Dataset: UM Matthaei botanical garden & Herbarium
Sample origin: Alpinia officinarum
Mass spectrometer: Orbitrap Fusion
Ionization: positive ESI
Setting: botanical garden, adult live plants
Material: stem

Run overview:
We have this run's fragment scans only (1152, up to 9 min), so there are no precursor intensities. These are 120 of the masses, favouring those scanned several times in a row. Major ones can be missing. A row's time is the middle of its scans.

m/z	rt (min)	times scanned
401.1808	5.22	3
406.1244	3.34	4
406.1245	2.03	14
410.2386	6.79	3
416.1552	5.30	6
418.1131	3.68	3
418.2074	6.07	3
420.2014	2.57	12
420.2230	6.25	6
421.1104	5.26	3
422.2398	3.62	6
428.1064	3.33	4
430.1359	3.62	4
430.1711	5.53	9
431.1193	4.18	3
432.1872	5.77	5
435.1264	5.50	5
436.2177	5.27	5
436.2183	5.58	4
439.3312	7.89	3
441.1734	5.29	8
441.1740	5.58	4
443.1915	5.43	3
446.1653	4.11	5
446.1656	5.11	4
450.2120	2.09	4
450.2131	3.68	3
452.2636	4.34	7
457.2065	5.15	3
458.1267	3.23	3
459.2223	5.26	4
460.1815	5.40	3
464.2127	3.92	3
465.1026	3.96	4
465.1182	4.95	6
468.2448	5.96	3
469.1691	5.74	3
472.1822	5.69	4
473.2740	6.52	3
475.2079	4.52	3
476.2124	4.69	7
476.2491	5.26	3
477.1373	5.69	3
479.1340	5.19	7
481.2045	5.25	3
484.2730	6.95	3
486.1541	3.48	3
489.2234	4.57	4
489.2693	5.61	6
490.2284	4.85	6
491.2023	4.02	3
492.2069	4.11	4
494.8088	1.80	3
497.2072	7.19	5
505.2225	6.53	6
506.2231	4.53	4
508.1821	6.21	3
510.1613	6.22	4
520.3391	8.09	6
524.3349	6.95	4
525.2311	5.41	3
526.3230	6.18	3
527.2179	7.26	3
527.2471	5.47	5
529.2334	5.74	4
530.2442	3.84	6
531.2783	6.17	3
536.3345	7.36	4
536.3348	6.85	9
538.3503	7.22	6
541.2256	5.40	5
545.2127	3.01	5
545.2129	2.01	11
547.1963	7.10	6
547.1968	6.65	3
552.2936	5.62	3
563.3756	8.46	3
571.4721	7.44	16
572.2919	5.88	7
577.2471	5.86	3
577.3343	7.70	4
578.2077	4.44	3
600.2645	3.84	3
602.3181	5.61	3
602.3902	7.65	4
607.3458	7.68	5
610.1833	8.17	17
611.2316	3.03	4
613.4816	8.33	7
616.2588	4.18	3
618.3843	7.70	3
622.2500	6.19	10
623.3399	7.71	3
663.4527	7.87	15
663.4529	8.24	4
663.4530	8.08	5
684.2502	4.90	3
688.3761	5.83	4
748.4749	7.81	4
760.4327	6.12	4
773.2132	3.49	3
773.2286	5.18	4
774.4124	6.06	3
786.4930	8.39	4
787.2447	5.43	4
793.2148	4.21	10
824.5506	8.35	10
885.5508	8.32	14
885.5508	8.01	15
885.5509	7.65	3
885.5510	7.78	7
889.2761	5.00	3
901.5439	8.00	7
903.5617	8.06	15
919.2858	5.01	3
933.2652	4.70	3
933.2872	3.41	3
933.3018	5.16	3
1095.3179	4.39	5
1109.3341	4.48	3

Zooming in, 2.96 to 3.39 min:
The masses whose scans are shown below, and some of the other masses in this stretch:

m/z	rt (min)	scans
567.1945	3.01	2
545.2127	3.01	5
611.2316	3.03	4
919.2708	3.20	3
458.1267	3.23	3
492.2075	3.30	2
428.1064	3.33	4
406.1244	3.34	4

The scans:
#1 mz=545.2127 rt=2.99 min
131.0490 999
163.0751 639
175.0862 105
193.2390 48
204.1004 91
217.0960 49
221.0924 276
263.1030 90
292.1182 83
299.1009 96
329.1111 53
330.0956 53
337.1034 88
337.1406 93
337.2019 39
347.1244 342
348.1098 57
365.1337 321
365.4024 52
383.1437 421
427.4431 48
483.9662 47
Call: Likely formula C27H32N2O10 ([M+H]+, ion C27H33N2O10+).
Annotated peaks:
m/z 131.0490 C9H7O+
m/z 163.0751 C10H11O2+
m/z 175.0862 C10H11N2O+
m/z 221.0924 C11H13N2O3+
m/z 263.1030 C13H15N2O4+
m/z 292.1182 C15H18NO5+
m/z 337.1034 C15H17N2O7+
m/z 337.1406 C16H21N2O6+
m/z 347.1244 C17H19N2O6+ loss of C10H14O4
m/z 365.1337 C17H21N2O7+ loss of C10H12O3
m/z 383.1437 C17H23N2O8+ loss of C10H10O2

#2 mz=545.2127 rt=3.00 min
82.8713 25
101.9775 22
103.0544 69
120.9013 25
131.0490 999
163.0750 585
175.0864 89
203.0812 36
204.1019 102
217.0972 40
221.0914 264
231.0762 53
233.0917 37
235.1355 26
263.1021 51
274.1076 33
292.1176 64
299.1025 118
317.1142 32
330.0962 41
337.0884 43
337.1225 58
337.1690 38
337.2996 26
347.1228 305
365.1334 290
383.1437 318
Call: Likely formula C27H32N2O10 ([M+H]+, ion C27H33N2O10+).
Annotated peaks:
m/z 103.0544 C8H7+
m/z 131.0490 C9H7O+
m/z 163.0750 C10H11O2+
m/z 175.0864 C10H11N2O+
m/z 204.1019 C12H14NO2+
m/z 221.0914 C11H13N2O3+
m/z 231.0762 C12H11N2O3+
m/z 263.1021 C13H15N2O4+
m/z 292.1176 C15H18NO5+
m/z 299.1025 C16H15N2O4+
m/z 330.0962 C17H16NO6+
m/z 337.0884 C11H17N2O10+
m/z 337.1225 C24H17O2+
m/z 347.1228 C17H19N2O6+ loss of C10H14O4
m/z 365.1334 C17H21N2O7+ loss of C10H12O3
m/z 383.1437 C17H23N2O8+ loss of C10H10O2

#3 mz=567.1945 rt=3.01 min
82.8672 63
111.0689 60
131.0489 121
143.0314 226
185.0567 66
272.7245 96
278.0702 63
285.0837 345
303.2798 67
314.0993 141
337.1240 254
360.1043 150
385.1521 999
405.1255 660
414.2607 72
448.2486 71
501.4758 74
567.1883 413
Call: Elutes with scan 1, and together they fit one molecule, C27H32N2O10, as [M+H]+ there and [M+Na]+ here. The ion is then C27H32N2NaO10+.
Annotated peaks:
m/z 131.0489 C9H7O+
m/z 143.0314 C4H8NaO4+
m/z 185.0567 C10H10NaO2+
m/z 285.0837 C13H14N2NaO4+
m/z 314.0993 C15H17NNaO5+
m/z 337.1240 C12H21N2O9+
m/z 360.1043 C16H19NNaO7+
m/z 385.1521 C22H22N2NaO3+ loss of C5H10O7
m/z 405.1255 C17H22N2NaO8+ loss of C10H10O2
m/z 567.1883 C27H32N2NaO10+ precursor

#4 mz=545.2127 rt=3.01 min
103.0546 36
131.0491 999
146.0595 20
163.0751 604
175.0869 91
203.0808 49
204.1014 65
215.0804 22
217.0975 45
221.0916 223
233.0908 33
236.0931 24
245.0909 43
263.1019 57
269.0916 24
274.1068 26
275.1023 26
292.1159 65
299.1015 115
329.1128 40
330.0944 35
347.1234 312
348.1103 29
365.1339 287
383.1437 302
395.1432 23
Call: Likely formula C27H32N2O10 ([M+H]+, ion C27H33N2O10+).
Annotated peaks:
m/z 131.0491 C9H7O+
m/z 163.0751 C10H11O2+
m/z 175.0869 C10H11N2O+
m/z 203.0808 C11H11N2O2+
m/z 204.1014 C12H14NO2+
m/z 217.0975 C12H13N2O2+
m/z 221.0916 C11H13N2O3+
m/z 263.1019 C13H15N2O4+
m/z 299.1015 C16H15N2O4+
m/z 329.1128 C17H17N2O5+
m/z 347.1234 C17H19N2O6+ loss of C10H14O4
m/z 365.1339 C17H21N2O7+ loss of C10H12O3
m/z 383.1437 C17H23N2O8+ loss of C10H10O2

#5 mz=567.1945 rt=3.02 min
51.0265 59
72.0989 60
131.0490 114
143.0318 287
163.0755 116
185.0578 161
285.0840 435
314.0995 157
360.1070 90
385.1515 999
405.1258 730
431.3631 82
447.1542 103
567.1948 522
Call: Elutes with scan 1, and together they fit one molecule, C27H32N2O10, as [M+H]+ there and [M+Na]+ here. So this ion is probably C27H32N2NaO10+.
Annotated peaks:
m/z 131.0490 C9H7O+
m/z 143.0318 C4H8NaO4+
m/z 163.0755 C10H11O2+
m/z 185.0578 C10H10NaO2+
m/z 285.0840 C13H14N2NaO4+
m/z 314.0995 C15H17NNaO5+
m/z 360.1070 C18H18NO7+
m/z 385.1515 C22H22N2NaO3+ loss of C5H10O7
m/z 405.1258 C17H22N2NaO8+ loss of C10H10O2
m/z 567.1948 C27H32N2NaO10+ precursor

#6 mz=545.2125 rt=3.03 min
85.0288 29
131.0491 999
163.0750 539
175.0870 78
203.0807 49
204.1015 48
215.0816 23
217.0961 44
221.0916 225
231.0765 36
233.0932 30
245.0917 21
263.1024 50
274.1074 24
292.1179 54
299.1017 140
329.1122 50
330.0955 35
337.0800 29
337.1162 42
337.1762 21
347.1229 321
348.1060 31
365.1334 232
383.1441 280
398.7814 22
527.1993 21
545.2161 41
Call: Likely formula C27H32N2O10 ([M+H]+, ion C27H33N2O10+).
Annotated peaks:
m/z 131.0491 C9H7O+
m/z 163.0750 C10H11O2+
m/z 175.0870 C10H11N2O+
m/z 203.0807 C11H11N2O2+
m/z 204.1015 C12H14NO2+
m/z 221.0916 C11H13N2O3+
m/z 263.1024 C13H15N2O4+
m/z 292.1179 C15H18NO5+
m/z 299.1017 C16H15N2O4+
m/z 329.1122 C17H17N2O5+
m/z 347.1229 C17H19N2O6+ loss of C10H14O4
m/z 365.1334 C17H21N2O7+ loss of C10H12O3
m/z 383.1441 C17H23N2O8+ loss of C10H10O2
m/z 545.2161 C27H33N2O10+ precursor

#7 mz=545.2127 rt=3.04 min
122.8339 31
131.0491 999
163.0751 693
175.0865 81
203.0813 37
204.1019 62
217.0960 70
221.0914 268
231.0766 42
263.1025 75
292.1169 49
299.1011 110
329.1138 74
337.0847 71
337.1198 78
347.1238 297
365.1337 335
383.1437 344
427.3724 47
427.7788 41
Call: Likely formula C27H32N2O10 ([M+H]+, ion C27H33N2O10+).
Annotated peaks:
m/z 131.0491 C9H7O+
m/z 163.0751 C10H11O2+
m/z 175.0865 C10H11N2O+
m/z 204.1019 C12H14NO2+
m/z 221.0914 C11H13N2O3+
m/z 231.0766 C12H11N2O3+
m/z 263.1025 C13H15N2O4+
m/z 292.1169 C15H18NO5+
m/z 299.1011 C13H17NO7+•
m/z 329.1138 C17H17N2O5+
m/z 347.1238 C17H19N2O6+ loss of C10H14O4
m/z 365.1337 C17H21N2O7+ loss of C10H12O3
m/z 383.1437 C17H23N2O8+ loss of C10H10O2

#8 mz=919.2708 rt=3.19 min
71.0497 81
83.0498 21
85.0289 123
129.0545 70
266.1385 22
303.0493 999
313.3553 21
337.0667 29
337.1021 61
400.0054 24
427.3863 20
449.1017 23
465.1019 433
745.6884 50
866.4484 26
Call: Likely formula C39H50O25 ([M+H]+, ion C39H51O25+). Likely class: Flavonoids.
Possible structures for C39H50O25 [M+H]+ (probability):
CC1OC(OCC2OC(Oc3c(-c4ccc(O)c(O)c4)oc4cc(OC5OC(CO)C(O)C(O)C5O)cc(O)c4c3=O)C(OC3OC(C)C(O)C(O)C3O)C(O)C2O)C(O)C(O)C1O, p=0.24
Quercetin 3-(glucosyl-(1->4)-rhamnoside) 7-rutinoside, CC1OC(OCC2OC(Oc3cc(O)c4c(=O)c(OC5OC(C)C(OC6OC(CO)C(O)C(O)C6O)C(O)C5O)c(-c5ccc(O)c(O)c5)oc4c3)C(O)C(O)C2O)C(O)C(O)C1O, p=0.14
CC1OC(OCC2OC(OC3C(Oc4c(-c5ccc(O)c(O)c5)oc5cc(OC6OC(C)C(O)C(O)C6O)cc(O)c5c4=O)OC(CO)C(O)C3O)C(O)C(O)C2O)C(O)C(O)C1O, p=0.06
not listed, p=0.56
Annotated peaks:
m/z 71.0497 C4H7O+
m/z 85.0289 C4H5O2+
m/z 129.0545 C6H9O3+
m/z 303.0493 C15H11O7+
m/z 465.1019 C21H21O12+

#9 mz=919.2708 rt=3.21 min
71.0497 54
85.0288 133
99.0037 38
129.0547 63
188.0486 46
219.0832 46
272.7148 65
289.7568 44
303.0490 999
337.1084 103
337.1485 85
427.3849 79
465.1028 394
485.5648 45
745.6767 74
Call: Likely formula C39H50O25 ([M+H]+, ion C39H51O25+). Likely class: Flavonoids.
Possible structures for C39H50O25 [M+H]+ (probability):
CC1OC(OCC2OC(Oc3c(-c4ccc(O)c(O)c4)oc4cc(OC5OC(CO)C(O)C(O)C5O)cc(O)c4c3=O)C(OC3OC(C)C(O)C(O)C3O)C(O)C2O)C(O)C(O)C1O, p=0.24
Quercetin 3-(glucosyl-(1->4)-rhamnoside) 7-rutinoside, CC1OC(OCC2OC(Oc3cc(O)c4c(=O)c(OC5OC(C)C(OC6OC(CO)C(O)C(O)C6O)C(O)C5O)c(-c5ccc(O)c(O)c5)oc4c3)C(O)C(O)C2O)C(O)C(O)C1O, p=0.14
CC1OC(OCC2OC(OC3C(Oc4c(-c5ccc(O)c(O)c5)oc5cc(OC6OC(C)C(O)C(O)C6O)cc(O)c5c4=O)OC(CO)C(O)C3O)C(O)C(O)C2O)C(O)C(O)C1O, p=0.06
not listed, p=0.56
Annotated peaks:
m/z 71.0497 C4H7O+
m/z 85.0288 C4H5O2+
m/z 129.0547 C6H9O3+
m/z 303.0490 C15H11O7+
m/z 337.1084 C20H17O5+
m/z 337.1485 C14H25O9+
m/z 465.1028 C21H21O12+

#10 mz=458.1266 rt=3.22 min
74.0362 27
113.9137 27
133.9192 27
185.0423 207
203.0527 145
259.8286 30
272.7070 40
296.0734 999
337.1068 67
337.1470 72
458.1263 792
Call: Mass differences fit C6H10O5 to 296.0734. Tentative formulas, best first: C23H24NO7S+ 0.47.

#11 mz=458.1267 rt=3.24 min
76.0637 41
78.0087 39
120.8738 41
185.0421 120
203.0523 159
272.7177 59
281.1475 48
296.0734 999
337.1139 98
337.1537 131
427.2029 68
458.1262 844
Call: Tentative composition C17H25NNaO12+. Another ion of the same compound would help confirm this.
Annotated peaks:
m/z 185.0421 C6H10NaO5+
m/z 203.0523 C6H12NaO6+
m/z 296.0734 C11H15NNaO7+ loss of C6H10O5
m/z 337.1139 C13H21O10+ loss of C4H4NNaO2
m/z 458.1262 C17H25NNaO12+ precursor

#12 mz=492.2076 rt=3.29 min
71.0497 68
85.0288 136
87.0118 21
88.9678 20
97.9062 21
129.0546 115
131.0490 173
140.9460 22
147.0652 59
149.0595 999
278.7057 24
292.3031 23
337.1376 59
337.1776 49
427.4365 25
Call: Likely formula C21H30O12 ([M+NH4]+, ion C21H34NO12+).
Annotated peaks:
m/z 71.0497 C4H7O+
m/z 85.0288 C4H5O2+
m/z 129.0546 C6H9O3+
m/z 131.0490 C9H7O+
m/z 147.0652 C6H11O4+
m/z 149.0595 C9H9O2+

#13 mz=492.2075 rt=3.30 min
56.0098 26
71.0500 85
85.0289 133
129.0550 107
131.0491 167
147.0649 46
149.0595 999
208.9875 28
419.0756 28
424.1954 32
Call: Likely formula C21H30O12 ([M+NH4]+, ion C21H34NO12+).
Annotated peaks:
m/z 71.0500 C4H7O+
m/z 85.0289 C4H5O2+
m/z 129.0550 C6H9O3+
m/z 131.0491 C9H7O+
m/z 147.0649 C6H11O4+
m/z 149.0595 C9H9O2+

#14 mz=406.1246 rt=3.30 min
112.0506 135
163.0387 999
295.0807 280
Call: Tentative composition C18H20N3O8+. Likely class: Pyrimidine nucleosides.
Annotated peaks:
m/z 112.0506 C4H6N3O+
m/z 163.0387 C9H7O3+
m/z 295.0807 C14H15O7+ loss of C4H5N3O

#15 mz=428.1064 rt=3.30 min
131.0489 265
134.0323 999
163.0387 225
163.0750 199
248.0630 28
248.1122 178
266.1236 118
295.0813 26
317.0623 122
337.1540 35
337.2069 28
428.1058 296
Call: Tentative formulas, best first: C14H23ClN3O10+ 0.10.

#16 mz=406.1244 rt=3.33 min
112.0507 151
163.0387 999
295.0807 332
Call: Tentative composition C18H20N3O8+. Likely class: Pyrimidine nucleosides.
Annotated peaks:
m/z 112.0507 C4H6N3O+
m/z 163.0387 C9H7O3+
m/z 295.0807 C14H15O7+ loss of C4H5N3O

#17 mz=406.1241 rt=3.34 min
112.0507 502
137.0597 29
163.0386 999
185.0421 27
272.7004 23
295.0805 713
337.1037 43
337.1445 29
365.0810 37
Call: Tentative composition C18H20N3O8+. Likely class: Pyrimidine nucleosides.
Annotated peaks:
m/z 112.0507 C4H6N3O+
m/z 163.0386 C9H7O3+
m/z 295.0805 C14H15O7+ loss of C4H5N3O
m/z 337.1037 C15H17N2O7+ loss of C3H3NO

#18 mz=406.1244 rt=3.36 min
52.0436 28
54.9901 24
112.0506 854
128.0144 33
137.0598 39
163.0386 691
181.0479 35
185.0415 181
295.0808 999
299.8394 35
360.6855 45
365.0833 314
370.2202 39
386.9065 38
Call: Tentative composition C18H20N3O8+. Likely class: Pyrimidine nucleosides.
Annotated peaks:
m/z 112.0506 C4H6N3O+
m/z 163.0386 C9H7O3+
m/z 295.0808 C14H15O7+ loss of C4H5N3O

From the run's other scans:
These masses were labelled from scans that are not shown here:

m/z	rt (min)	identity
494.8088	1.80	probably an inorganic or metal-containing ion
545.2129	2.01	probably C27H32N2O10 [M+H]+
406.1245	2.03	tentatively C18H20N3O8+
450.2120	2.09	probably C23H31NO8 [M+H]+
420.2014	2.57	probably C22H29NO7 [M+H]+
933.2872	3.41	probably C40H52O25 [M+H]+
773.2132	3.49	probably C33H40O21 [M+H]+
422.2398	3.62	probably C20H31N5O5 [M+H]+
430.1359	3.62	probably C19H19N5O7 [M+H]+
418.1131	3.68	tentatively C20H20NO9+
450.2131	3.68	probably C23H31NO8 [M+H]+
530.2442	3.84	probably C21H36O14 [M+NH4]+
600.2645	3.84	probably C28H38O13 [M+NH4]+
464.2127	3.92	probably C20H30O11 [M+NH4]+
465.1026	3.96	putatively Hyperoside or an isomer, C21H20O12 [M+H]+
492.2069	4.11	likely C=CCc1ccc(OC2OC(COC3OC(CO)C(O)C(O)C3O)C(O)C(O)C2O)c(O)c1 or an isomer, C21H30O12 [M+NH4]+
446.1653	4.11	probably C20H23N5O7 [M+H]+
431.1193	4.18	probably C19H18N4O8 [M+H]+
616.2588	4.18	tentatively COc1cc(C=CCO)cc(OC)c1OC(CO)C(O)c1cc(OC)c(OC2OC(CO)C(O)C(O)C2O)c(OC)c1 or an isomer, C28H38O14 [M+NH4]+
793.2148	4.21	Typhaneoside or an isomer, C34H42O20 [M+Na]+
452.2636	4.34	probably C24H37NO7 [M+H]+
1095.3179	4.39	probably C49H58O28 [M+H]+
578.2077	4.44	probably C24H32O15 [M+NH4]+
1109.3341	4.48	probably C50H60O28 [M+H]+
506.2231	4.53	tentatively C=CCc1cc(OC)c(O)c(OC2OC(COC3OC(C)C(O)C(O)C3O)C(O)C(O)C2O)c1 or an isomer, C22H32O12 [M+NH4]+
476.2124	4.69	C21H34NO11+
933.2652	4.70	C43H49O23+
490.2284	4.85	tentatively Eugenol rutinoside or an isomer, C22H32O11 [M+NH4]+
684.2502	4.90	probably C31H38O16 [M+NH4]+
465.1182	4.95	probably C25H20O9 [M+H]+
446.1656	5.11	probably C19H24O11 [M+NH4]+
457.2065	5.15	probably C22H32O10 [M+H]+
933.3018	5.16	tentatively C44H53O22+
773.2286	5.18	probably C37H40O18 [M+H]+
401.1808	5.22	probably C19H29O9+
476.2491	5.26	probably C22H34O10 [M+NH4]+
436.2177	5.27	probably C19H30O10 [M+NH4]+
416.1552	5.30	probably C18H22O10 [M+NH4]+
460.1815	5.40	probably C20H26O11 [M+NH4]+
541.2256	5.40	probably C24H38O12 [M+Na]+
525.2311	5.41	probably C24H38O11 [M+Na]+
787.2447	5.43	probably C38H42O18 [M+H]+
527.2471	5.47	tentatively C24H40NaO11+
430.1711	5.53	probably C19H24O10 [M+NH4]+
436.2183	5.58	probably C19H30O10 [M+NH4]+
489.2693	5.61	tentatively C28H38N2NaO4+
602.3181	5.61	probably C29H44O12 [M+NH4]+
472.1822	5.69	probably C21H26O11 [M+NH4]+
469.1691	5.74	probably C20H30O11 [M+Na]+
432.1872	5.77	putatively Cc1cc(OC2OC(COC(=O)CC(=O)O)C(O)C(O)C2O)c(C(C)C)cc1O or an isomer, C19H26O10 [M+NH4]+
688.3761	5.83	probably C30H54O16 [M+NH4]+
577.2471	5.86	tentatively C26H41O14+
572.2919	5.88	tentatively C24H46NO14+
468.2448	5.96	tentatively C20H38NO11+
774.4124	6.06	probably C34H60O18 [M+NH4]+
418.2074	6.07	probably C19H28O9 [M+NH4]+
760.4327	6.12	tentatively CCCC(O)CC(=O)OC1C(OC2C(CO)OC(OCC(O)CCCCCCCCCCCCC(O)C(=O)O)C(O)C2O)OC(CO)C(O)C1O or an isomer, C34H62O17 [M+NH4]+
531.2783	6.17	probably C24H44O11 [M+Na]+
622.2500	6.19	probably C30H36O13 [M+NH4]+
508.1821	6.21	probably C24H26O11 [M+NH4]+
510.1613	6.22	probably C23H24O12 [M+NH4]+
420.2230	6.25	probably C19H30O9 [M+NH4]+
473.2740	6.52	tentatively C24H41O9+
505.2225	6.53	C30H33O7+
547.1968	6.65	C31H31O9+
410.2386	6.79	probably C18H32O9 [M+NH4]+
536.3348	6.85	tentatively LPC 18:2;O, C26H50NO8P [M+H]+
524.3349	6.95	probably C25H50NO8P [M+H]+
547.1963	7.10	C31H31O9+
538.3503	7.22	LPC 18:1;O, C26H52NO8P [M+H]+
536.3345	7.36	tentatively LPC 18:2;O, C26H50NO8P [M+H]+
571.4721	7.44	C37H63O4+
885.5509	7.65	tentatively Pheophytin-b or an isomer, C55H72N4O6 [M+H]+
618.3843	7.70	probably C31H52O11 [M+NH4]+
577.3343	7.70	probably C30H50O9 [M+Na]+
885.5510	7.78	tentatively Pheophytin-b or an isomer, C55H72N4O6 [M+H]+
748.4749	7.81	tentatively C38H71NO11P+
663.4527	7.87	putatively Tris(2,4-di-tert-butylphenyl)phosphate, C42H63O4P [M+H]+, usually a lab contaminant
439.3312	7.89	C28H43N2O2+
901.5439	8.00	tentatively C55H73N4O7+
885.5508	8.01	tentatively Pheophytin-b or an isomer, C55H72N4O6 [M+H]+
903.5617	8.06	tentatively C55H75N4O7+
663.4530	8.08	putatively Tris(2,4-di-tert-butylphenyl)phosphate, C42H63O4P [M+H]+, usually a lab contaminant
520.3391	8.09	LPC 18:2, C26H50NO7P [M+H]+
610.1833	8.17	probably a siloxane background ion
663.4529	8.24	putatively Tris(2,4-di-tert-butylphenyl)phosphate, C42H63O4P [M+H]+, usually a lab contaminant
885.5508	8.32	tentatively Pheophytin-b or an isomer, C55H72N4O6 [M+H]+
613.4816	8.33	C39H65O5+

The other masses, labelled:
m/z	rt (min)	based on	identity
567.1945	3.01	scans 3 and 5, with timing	probably [M+Na]+ of the molecule that gives 545.2127 (C27H32N2O10)
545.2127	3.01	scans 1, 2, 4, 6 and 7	probably C27H32N2O10 [M+H]+
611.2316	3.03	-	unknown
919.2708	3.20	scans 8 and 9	probably C39H50O25 [M+H]+
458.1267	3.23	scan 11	tentatively C17H25NNaO12+
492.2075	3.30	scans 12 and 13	probably C21H30O12 [M+NH4]+
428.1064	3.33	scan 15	unknown
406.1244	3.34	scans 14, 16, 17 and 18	tentatively C18H20N3O8+
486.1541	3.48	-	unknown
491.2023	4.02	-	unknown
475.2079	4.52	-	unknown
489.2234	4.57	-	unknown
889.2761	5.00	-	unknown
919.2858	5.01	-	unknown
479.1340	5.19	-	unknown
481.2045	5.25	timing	probably [M+Na]+ of the molecule that gives 476.2491 (C22H34O10)
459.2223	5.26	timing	probably [M+H]+ of the molecule that gives 476.2491 (C22H34O10)
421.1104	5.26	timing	probably [M+Na]+ of the molecule that gives 416.1552 (C18H22O10)
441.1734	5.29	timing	probably [M+Na]+ of the molecule that gives 436.2177 (C19H30O10)
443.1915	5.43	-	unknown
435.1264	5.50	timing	probably [M+Na]+ of the molecule that gives 430.1711 (C19H24O10)
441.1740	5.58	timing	probably [M+Na]+ of the molecule that gives 436.2183 (C19H30O10)
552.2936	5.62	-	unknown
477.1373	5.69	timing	probably [M+Na]+ of the molecule that gives 472.1822 (C21H26O11)
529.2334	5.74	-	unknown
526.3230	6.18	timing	probably [M+NH4]+ of the molecule that gives 531.2783 (C24H44O11)
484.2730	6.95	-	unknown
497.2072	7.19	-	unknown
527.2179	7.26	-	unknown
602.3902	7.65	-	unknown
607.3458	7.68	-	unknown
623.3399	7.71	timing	probably [M+Na]+ of the molecule that gives 618.3843 (C31H52O11)
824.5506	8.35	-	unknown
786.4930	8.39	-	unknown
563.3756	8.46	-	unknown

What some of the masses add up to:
- At 3.01 min, 2 masses probably come from one molecule, C27H32N2O10: 545.2127 [M+H]+ and 567.1945 [M+Na]+.
- At 5.26 min, 3 masses probably come from one molecule, C22H34O10: 476.2491 [M+NH4]+, 459.2223 [M+H]+ and 481.2045 [M+Na]+.
- At 5.27 min, 2 masses probably come from one molecule, C19H30O10: 436.2177 [M+NH4]+ and 441.1734 [M+Na]+.
- At 5.30 min, 2 masses probably come from one molecule, C18H22O10: 416.1552 [M+NH4]+ and 421.1104 [M+Na]+.
- At 5.53 min, 2 masses probably come from one molecule, C19H24O10: 430.1711 [M+NH4]+ and 435.1264 [M+Na]+.
- At 5.58 min, 2 masses probably come from one molecule, C19H30O10: 436.2183 [M+NH4]+ and 441.1740 [M+Na]+.
- At 5.69 min, 2 masses probably come from one molecule, C21H26O11: 472.1822 [M+NH4]+ and 477.1373 [M+Na]+.
- At 6.17 min, 2 masses probably come from one molecule, C24H44O11: 531.2783 [M+Na]+ and 526.3230 [M+NH4]+.
- At 7.70 min, 2 masses probably come from one molecule, C31H52O11: 618.3843 [M+NH4]+ and 623.3399 [M+Na]+.